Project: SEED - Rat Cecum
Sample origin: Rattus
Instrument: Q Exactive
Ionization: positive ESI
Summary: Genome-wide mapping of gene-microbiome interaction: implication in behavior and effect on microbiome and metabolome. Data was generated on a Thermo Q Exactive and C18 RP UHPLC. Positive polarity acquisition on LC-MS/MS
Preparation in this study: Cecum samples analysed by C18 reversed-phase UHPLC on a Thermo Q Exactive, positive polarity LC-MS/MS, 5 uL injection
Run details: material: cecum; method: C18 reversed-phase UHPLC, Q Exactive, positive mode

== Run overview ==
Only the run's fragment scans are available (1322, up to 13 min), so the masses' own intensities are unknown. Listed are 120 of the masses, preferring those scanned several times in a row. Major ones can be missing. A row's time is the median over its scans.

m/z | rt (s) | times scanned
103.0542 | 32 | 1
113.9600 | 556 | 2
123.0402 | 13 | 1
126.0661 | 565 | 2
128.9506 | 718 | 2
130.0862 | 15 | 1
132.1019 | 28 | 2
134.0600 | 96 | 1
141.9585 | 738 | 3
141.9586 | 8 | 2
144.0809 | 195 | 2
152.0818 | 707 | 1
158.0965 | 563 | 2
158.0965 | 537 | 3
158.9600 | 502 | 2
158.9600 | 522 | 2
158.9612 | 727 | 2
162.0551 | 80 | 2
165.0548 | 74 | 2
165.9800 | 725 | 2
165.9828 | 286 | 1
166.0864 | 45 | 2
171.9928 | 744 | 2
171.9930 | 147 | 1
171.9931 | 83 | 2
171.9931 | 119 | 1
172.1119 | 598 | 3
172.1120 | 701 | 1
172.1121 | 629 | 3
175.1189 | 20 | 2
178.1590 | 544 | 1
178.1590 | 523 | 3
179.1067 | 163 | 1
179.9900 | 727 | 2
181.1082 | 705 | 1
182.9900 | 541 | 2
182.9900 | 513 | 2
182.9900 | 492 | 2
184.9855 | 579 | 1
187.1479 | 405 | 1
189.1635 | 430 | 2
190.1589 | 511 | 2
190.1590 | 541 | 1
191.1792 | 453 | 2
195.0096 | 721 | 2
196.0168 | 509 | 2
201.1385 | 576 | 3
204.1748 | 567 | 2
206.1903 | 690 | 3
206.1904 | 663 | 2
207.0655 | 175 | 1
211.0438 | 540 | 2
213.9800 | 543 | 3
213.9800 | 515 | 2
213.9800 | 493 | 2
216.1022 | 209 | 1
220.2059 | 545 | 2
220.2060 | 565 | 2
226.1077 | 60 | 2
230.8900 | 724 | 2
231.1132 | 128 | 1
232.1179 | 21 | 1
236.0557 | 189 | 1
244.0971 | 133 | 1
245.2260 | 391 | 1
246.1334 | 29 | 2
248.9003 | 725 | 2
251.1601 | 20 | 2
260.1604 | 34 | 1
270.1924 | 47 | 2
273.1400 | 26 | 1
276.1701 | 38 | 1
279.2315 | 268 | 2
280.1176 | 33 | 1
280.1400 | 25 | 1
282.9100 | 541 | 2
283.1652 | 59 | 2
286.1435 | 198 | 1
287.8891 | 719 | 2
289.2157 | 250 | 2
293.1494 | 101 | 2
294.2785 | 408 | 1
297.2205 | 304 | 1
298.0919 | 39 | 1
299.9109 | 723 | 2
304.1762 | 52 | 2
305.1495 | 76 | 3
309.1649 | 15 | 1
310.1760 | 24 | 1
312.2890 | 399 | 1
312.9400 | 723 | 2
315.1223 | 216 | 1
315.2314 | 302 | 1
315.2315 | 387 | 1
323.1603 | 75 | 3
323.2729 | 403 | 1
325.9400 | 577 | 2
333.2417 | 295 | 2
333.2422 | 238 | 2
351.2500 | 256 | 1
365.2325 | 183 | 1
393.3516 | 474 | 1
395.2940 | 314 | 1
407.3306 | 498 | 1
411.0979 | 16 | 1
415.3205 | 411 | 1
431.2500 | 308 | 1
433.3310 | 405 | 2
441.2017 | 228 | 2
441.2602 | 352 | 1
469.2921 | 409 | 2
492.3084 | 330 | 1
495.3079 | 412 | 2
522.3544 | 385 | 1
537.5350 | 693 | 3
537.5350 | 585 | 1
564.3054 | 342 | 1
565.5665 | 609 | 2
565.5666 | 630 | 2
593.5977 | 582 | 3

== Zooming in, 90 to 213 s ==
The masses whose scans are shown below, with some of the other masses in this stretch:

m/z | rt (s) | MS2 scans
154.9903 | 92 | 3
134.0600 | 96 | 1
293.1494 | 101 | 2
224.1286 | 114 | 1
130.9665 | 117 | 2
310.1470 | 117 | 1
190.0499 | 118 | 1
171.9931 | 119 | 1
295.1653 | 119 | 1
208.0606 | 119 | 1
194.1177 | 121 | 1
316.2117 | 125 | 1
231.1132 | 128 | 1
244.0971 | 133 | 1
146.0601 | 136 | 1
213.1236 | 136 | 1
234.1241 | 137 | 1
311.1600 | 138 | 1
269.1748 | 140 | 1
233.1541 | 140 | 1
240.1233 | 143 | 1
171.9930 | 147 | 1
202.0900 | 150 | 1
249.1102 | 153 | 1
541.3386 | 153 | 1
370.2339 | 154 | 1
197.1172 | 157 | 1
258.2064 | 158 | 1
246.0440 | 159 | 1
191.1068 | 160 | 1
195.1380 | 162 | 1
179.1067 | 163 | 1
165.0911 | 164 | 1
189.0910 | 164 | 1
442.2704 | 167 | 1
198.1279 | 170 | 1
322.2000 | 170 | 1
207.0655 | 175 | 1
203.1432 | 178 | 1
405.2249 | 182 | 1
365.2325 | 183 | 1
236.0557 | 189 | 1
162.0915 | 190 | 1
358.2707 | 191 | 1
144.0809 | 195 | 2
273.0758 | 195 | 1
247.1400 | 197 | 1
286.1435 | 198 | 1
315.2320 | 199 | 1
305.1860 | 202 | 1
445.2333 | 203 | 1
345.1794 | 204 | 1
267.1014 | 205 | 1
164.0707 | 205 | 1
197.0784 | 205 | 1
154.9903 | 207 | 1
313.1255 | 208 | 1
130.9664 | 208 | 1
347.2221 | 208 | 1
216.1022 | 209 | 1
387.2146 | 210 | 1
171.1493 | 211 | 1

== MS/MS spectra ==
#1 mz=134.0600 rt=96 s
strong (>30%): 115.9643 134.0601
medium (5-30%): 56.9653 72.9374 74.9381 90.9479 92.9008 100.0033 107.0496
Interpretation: Tentative composition C8H8NO+.

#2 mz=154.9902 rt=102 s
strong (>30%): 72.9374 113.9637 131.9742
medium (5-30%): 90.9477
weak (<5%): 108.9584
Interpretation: Reads as inorganic or metal-containing ion.

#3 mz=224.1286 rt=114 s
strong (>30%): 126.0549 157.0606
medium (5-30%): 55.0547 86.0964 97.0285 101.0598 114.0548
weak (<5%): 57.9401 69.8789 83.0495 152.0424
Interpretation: Small ions: 126.0549 C6H8NO2+, 114.0548 C5H8NO2+, 101.0598 C5H9O2+, 97.0285 C5H5O2+, 86.0964 C5H12N+, 55.0547 C4H7+. No formula scored well. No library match.

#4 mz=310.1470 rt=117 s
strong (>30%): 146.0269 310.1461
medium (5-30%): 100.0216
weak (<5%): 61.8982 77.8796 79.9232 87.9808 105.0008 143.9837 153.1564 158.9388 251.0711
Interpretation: Tentative composition C16H24NO3S+. A better scan would help confirm this.
Candidates for C16H23NO3S [M+H]+, with the chance of each:
CCC(C)(C)c1ccc(OCC2NC(C(=O)O)CS2)cc1: 24%
Cc1ccc(C(C)(C)C)c(OCC2NC(C(=O)O)CS2)c1: 7%
not listed: 69%
Peak formulas, by exact mass:
100.0216 C4H6NS+
146.0269 C5H8NO2S+ loss of C11H16O
310.1461 C16H24NO3S+ precursor

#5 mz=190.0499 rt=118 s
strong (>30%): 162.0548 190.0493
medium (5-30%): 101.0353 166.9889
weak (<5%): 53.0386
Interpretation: Ion C10H8NO3+, likely [M+H]+ of C10H7NO3; structure open.
Candidates for C10H7NO3 [M+H]+, with the chance of each:
Kynurenic acid, O=C(O)c1cc(=O)c2ccccc2[nH]1: 41%
(8-hydroxyquinolin-2-yl) formate, O=COc1ccc2cccc(O)c2n1: 6%
not listed: 53%
Peak formulas, by exact mass:
53.0386 C4H5+ loss of C6H3NO3
162.0548 C9H8NO2+ loss of CO
190.0493 C10H8NO3+ precursor

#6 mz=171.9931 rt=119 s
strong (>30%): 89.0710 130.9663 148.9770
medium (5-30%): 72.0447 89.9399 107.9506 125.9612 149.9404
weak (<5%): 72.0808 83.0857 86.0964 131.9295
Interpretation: Reads as inorganic or metal-containing ion.

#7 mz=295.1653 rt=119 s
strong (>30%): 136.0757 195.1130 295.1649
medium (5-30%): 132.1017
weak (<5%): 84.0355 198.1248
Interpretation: Tentative composition C15H23N2O4+.
Peak formulas, by exact mass:
132.1017 C6H14NO2+ loss of C9H9NO2
136.0757 C8H10NO+ loss of C7H13NO3
195.1130 C10H15N2O2+ loss of C5H8O2
295.1649 C15H23N2O4+ precursor

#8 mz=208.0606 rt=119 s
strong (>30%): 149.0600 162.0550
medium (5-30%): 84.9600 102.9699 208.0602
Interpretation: Ion C10H10NO4+, likely [M+H]+ of C10H9NO4; structure open. A better scan would help confirm this.
Peak formulas, by exact mass:
149.0600 C9H9O2+ loss of CHNO2
162.0550 C9H8NO2+ loss of CH2O2
208.0602 C10H10NO4+ precursor

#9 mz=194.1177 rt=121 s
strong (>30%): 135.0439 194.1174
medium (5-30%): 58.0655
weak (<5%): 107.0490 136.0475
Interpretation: Tentatively (4-carboxyphenyl)methyl-trimethylazanium, C[N+](C)(C)Cc1ccc(C(=O)O)cc1 (C11H16NO2, [M]+).
Candidates for C11H16NO2 [M]+, with the chance of each:
(4-carboxyphenyl)methyl-trimethylazanium, C[N+](C)(C)Cc1ccc(C(=O)O)cc1: 58%
(3-carboxyphenyl)methyl-trimethylazanium, C[N+](C)(C)Cc1cccc(C(=O)O)c1: 6%
not listed: 36%
Peak formulas, by exact mass:
58.0655 C3H8N+ loss of C8H8O2
107.0490 C7H7O+ loss of C4H9NO
135.0439 C8H7O2+ loss of C3H9N
194.1174 C11H16NO2+ precursor

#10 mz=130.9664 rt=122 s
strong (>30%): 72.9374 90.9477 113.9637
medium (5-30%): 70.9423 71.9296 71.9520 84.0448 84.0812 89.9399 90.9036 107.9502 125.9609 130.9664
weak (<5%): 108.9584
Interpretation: Reads as inorganic or metal-containing ion.

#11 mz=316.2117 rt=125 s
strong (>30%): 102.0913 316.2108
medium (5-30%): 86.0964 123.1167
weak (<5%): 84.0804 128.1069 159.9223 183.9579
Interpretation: Ion C16H30NO5+, likely [M+H]+ of C16H29NO5; structure open.
Candidates for C16H29NO5 [M+H]+, with the chance of each:
COC(=O)CCC(=O)OCCN1C(C)(C)CC(O)CC1(C)C: 11%
CC1(C)CC(OC(=O)CCCC(=O)O)CC(C)(C)N1CCO (in silico): 3%
COC(=O)CCC(=O)OC1CC(C)(C)N(CCO)C(C)(C)C1 (in silico): 3%
not listed: 83%
Peak formulas, by exact mass:
86.0964 C5H12N+
102.0913 C5H12NO+
123.1167 C9H15+ loss of C7H15NO5
128.1069 C7H14NO+ loss of C9H16O4
316.2108 C16H30NO5+ precursor

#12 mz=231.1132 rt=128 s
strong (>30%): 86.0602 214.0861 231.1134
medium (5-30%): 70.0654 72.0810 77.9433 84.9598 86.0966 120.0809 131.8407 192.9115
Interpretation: Ion formula C13H15N2O2+; adduct and structure open. A better scan would help confirm this.
Peak formulas, by exact mass:
70.0654 C4H8N+ loss of C9H7NO2
72.0810 C4H10N+ loss of C9H5NO2
86.0602 C4H8NO+ loss of C9H7NO
120.0809 C8H10N+ loss of C5H5NO2
214.0861 C13H12NO2+ loss of NH3
231.1134 C13H15N2O2+ precursor

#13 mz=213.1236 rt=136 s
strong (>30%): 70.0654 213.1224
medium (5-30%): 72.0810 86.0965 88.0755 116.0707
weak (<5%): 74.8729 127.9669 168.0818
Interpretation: [M+H]+ of C10H16N2O3; a weak lead is Pro-Pro, O=C(O)C1CCCN1C(=O)C1CCCN1 or something close to it. Likely class: Carboxylic acids and derivatives.
Peak formulas, by exact mass:
70.0654 C4H8N+ loss of C6H9NO3
72.0810 C4H10N+ loss of C6H7NO3
86.0965 C5H12N+ loss of C5H5NO3
88.0755 C4H10NO+ loss of C6H7NO2
116.0707 C5H10NO2+ loss of C5H7NO
213.1224 C10H17N2O3+ precursor

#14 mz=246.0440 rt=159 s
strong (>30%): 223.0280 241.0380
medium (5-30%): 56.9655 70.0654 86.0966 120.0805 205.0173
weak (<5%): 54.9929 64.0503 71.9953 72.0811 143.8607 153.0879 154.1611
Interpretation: Small ions: 120.0805 C8H10N+, 70.0654 C4H8N+. No formula scored well. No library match.

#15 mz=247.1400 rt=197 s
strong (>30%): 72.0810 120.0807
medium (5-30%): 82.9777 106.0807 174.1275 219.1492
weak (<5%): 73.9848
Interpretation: Small ions: 174.1275 C12H16N+, 120.0807 C8H10N+, 72.0810 C4H10N+. Commonly read as 120.0807 (phenylalanine immonium), though other structures fit. Formula candidates: C9H19N4O4+ 0.19. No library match.

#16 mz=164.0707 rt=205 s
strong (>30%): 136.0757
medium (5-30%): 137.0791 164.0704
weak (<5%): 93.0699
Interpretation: Ion formula C9H10NO2+; adduct and structure open. A better scan would help confirm this.
Peak formulas, by exact mass:
136.0757 C8H10NO+ loss of CO
164.0704 C9H10NO2+ precursor

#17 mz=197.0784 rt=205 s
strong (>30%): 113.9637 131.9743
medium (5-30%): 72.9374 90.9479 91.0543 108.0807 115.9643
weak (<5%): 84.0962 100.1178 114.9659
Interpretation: Reads as inorganic or metal-containing ion.

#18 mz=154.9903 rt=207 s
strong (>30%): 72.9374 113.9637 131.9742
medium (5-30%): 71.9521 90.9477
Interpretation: Reads as inorganic or metal-containing ion.

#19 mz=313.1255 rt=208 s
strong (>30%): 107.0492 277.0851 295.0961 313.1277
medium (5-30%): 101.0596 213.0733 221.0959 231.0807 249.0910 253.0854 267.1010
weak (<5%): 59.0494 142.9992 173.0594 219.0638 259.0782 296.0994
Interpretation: Small ions: 107.0492 C7H7O+, 101.0596 C5H9O2+. No formula scored well. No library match.

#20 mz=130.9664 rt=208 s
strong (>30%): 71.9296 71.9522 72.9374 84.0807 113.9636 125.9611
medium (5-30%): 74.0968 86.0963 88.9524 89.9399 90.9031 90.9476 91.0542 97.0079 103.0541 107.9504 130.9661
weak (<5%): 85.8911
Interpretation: Likely iron adduct ion: FeC2H5NO2+.

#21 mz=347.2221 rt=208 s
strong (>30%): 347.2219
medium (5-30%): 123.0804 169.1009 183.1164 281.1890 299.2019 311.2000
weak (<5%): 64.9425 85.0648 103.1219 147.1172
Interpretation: Tentative composition C21H31O4+.
Candidates for C21H30O4 [M+H]+, with the chance of each:
CC(=O)C1CCC2C3CC(O)C4=CC(=O)CCC4(C)C3(O)CCC12C: 9%
CC(=O)C1CCC2C3C(=O)CC4CCCC(=O)C4(C)C3CC(O)C12C: 3%
not listed: 88%
Peak formulas, by exact mass:
85.0648 C5H9O+
123.0804 C8H11O+
147.1172 C11H15+
169.1009 C13H13+ loss of C8H18O4
183.1164 C14H15+ loss of C7H16O4
281.1890 C20H25O+
311.2000 C21H27O2+ loss of 2 H2O
347.2219 C21H31O4+ precursor

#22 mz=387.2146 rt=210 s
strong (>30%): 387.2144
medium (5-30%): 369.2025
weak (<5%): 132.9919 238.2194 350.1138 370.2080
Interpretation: Tentative composition C21H32NaO5+.
Peak formulas, by exact mass:
369.2025 C21H30NaO4+ loss of H2O
387.2144 C21H32NaO5+ precursor

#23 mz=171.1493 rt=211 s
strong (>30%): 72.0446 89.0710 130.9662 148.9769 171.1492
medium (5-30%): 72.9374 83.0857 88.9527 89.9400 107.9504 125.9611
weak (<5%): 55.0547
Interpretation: Tentative composition C9H19N2O+. Some main peaks are unassigned, so the spectrum may be mixed.

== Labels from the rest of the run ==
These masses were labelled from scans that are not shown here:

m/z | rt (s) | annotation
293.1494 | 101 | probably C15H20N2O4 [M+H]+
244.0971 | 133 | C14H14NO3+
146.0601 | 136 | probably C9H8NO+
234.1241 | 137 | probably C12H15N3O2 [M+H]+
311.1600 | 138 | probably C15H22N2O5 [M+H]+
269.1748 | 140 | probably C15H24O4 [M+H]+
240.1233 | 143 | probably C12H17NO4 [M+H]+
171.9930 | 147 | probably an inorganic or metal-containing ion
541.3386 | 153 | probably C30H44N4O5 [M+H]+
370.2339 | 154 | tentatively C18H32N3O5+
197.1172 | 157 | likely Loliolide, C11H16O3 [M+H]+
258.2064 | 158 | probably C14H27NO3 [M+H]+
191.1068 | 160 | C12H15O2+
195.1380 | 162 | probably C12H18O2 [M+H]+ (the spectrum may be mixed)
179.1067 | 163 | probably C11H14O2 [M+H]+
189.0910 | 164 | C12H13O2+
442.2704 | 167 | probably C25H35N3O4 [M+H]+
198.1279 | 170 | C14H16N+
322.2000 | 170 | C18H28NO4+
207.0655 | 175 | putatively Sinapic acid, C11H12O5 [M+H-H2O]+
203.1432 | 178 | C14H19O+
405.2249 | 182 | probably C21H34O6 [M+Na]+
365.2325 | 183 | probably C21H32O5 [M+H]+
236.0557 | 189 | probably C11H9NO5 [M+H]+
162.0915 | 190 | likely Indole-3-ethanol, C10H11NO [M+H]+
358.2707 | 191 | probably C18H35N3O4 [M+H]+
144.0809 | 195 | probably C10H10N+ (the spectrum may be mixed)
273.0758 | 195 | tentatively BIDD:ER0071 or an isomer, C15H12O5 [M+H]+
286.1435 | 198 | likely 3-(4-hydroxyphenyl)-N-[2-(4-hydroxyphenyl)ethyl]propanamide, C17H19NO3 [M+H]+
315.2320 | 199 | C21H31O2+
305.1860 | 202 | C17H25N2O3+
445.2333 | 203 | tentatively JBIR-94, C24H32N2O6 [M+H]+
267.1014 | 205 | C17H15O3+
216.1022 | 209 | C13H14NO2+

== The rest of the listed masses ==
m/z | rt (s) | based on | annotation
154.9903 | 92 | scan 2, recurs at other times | probably an inorganic or metal-containing ion (perhaps background, or a peak's tail)
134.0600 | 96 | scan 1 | tentatively C8H8NO+
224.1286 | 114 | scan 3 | no label
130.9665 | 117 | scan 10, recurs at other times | probably an inorganic or metal-containing ion (perhaps background, or a peak's tail)
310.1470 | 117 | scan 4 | tentatively C16H24NO3S+
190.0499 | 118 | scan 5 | probably C10H7NO3 [M+H]+
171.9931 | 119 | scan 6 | probably an inorganic or metal-containing ion
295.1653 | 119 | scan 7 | tentatively C15H23N2O4+
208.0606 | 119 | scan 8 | probably C10H9NO4 [M+H]+
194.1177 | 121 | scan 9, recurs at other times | tentatively (4-carboxyphenyl)methyl-trimethylazanium, C11H16NO2 [M]+, usually a lab contaminant (perhaps background, or a peak's tail)
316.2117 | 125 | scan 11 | probably C16H29NO5 [M+H]+
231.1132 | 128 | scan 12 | probably C13H15N2O2+
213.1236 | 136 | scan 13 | tentatively Pro-Pro or an isomer, C10H16N2O3 [M+H]+
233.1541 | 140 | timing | probably [M+H-2H2O]+ of the molecule that gives 269.1748 (C15H24O4)
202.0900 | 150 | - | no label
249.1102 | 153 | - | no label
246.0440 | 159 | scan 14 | no label
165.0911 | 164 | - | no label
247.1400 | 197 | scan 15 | no label
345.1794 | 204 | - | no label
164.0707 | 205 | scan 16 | probably C9H10NO2+
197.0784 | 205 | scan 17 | probably an inorganic or metal-containing ion
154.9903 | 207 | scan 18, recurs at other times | probably an inorganic or metal-containing ion (perhaps background, or a peak's tail)
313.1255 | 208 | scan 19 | no label
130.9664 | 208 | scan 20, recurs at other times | probably an iron adduct ion (perhaps background, or a peak's tail)
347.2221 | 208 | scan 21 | tentatively C21H31O4+
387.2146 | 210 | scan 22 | tentatively C21H32NaO5+
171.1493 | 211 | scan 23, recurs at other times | tentatively C9H19N2O+ (the spectrum may be mixed) (perhaps background, or a peak's tail)

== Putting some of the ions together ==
- At 140 s, 2 masses probably come from one molecule, C15H24O4: 269.1748 [M+H]+ and 233.1541 [M+H-2H2O]+.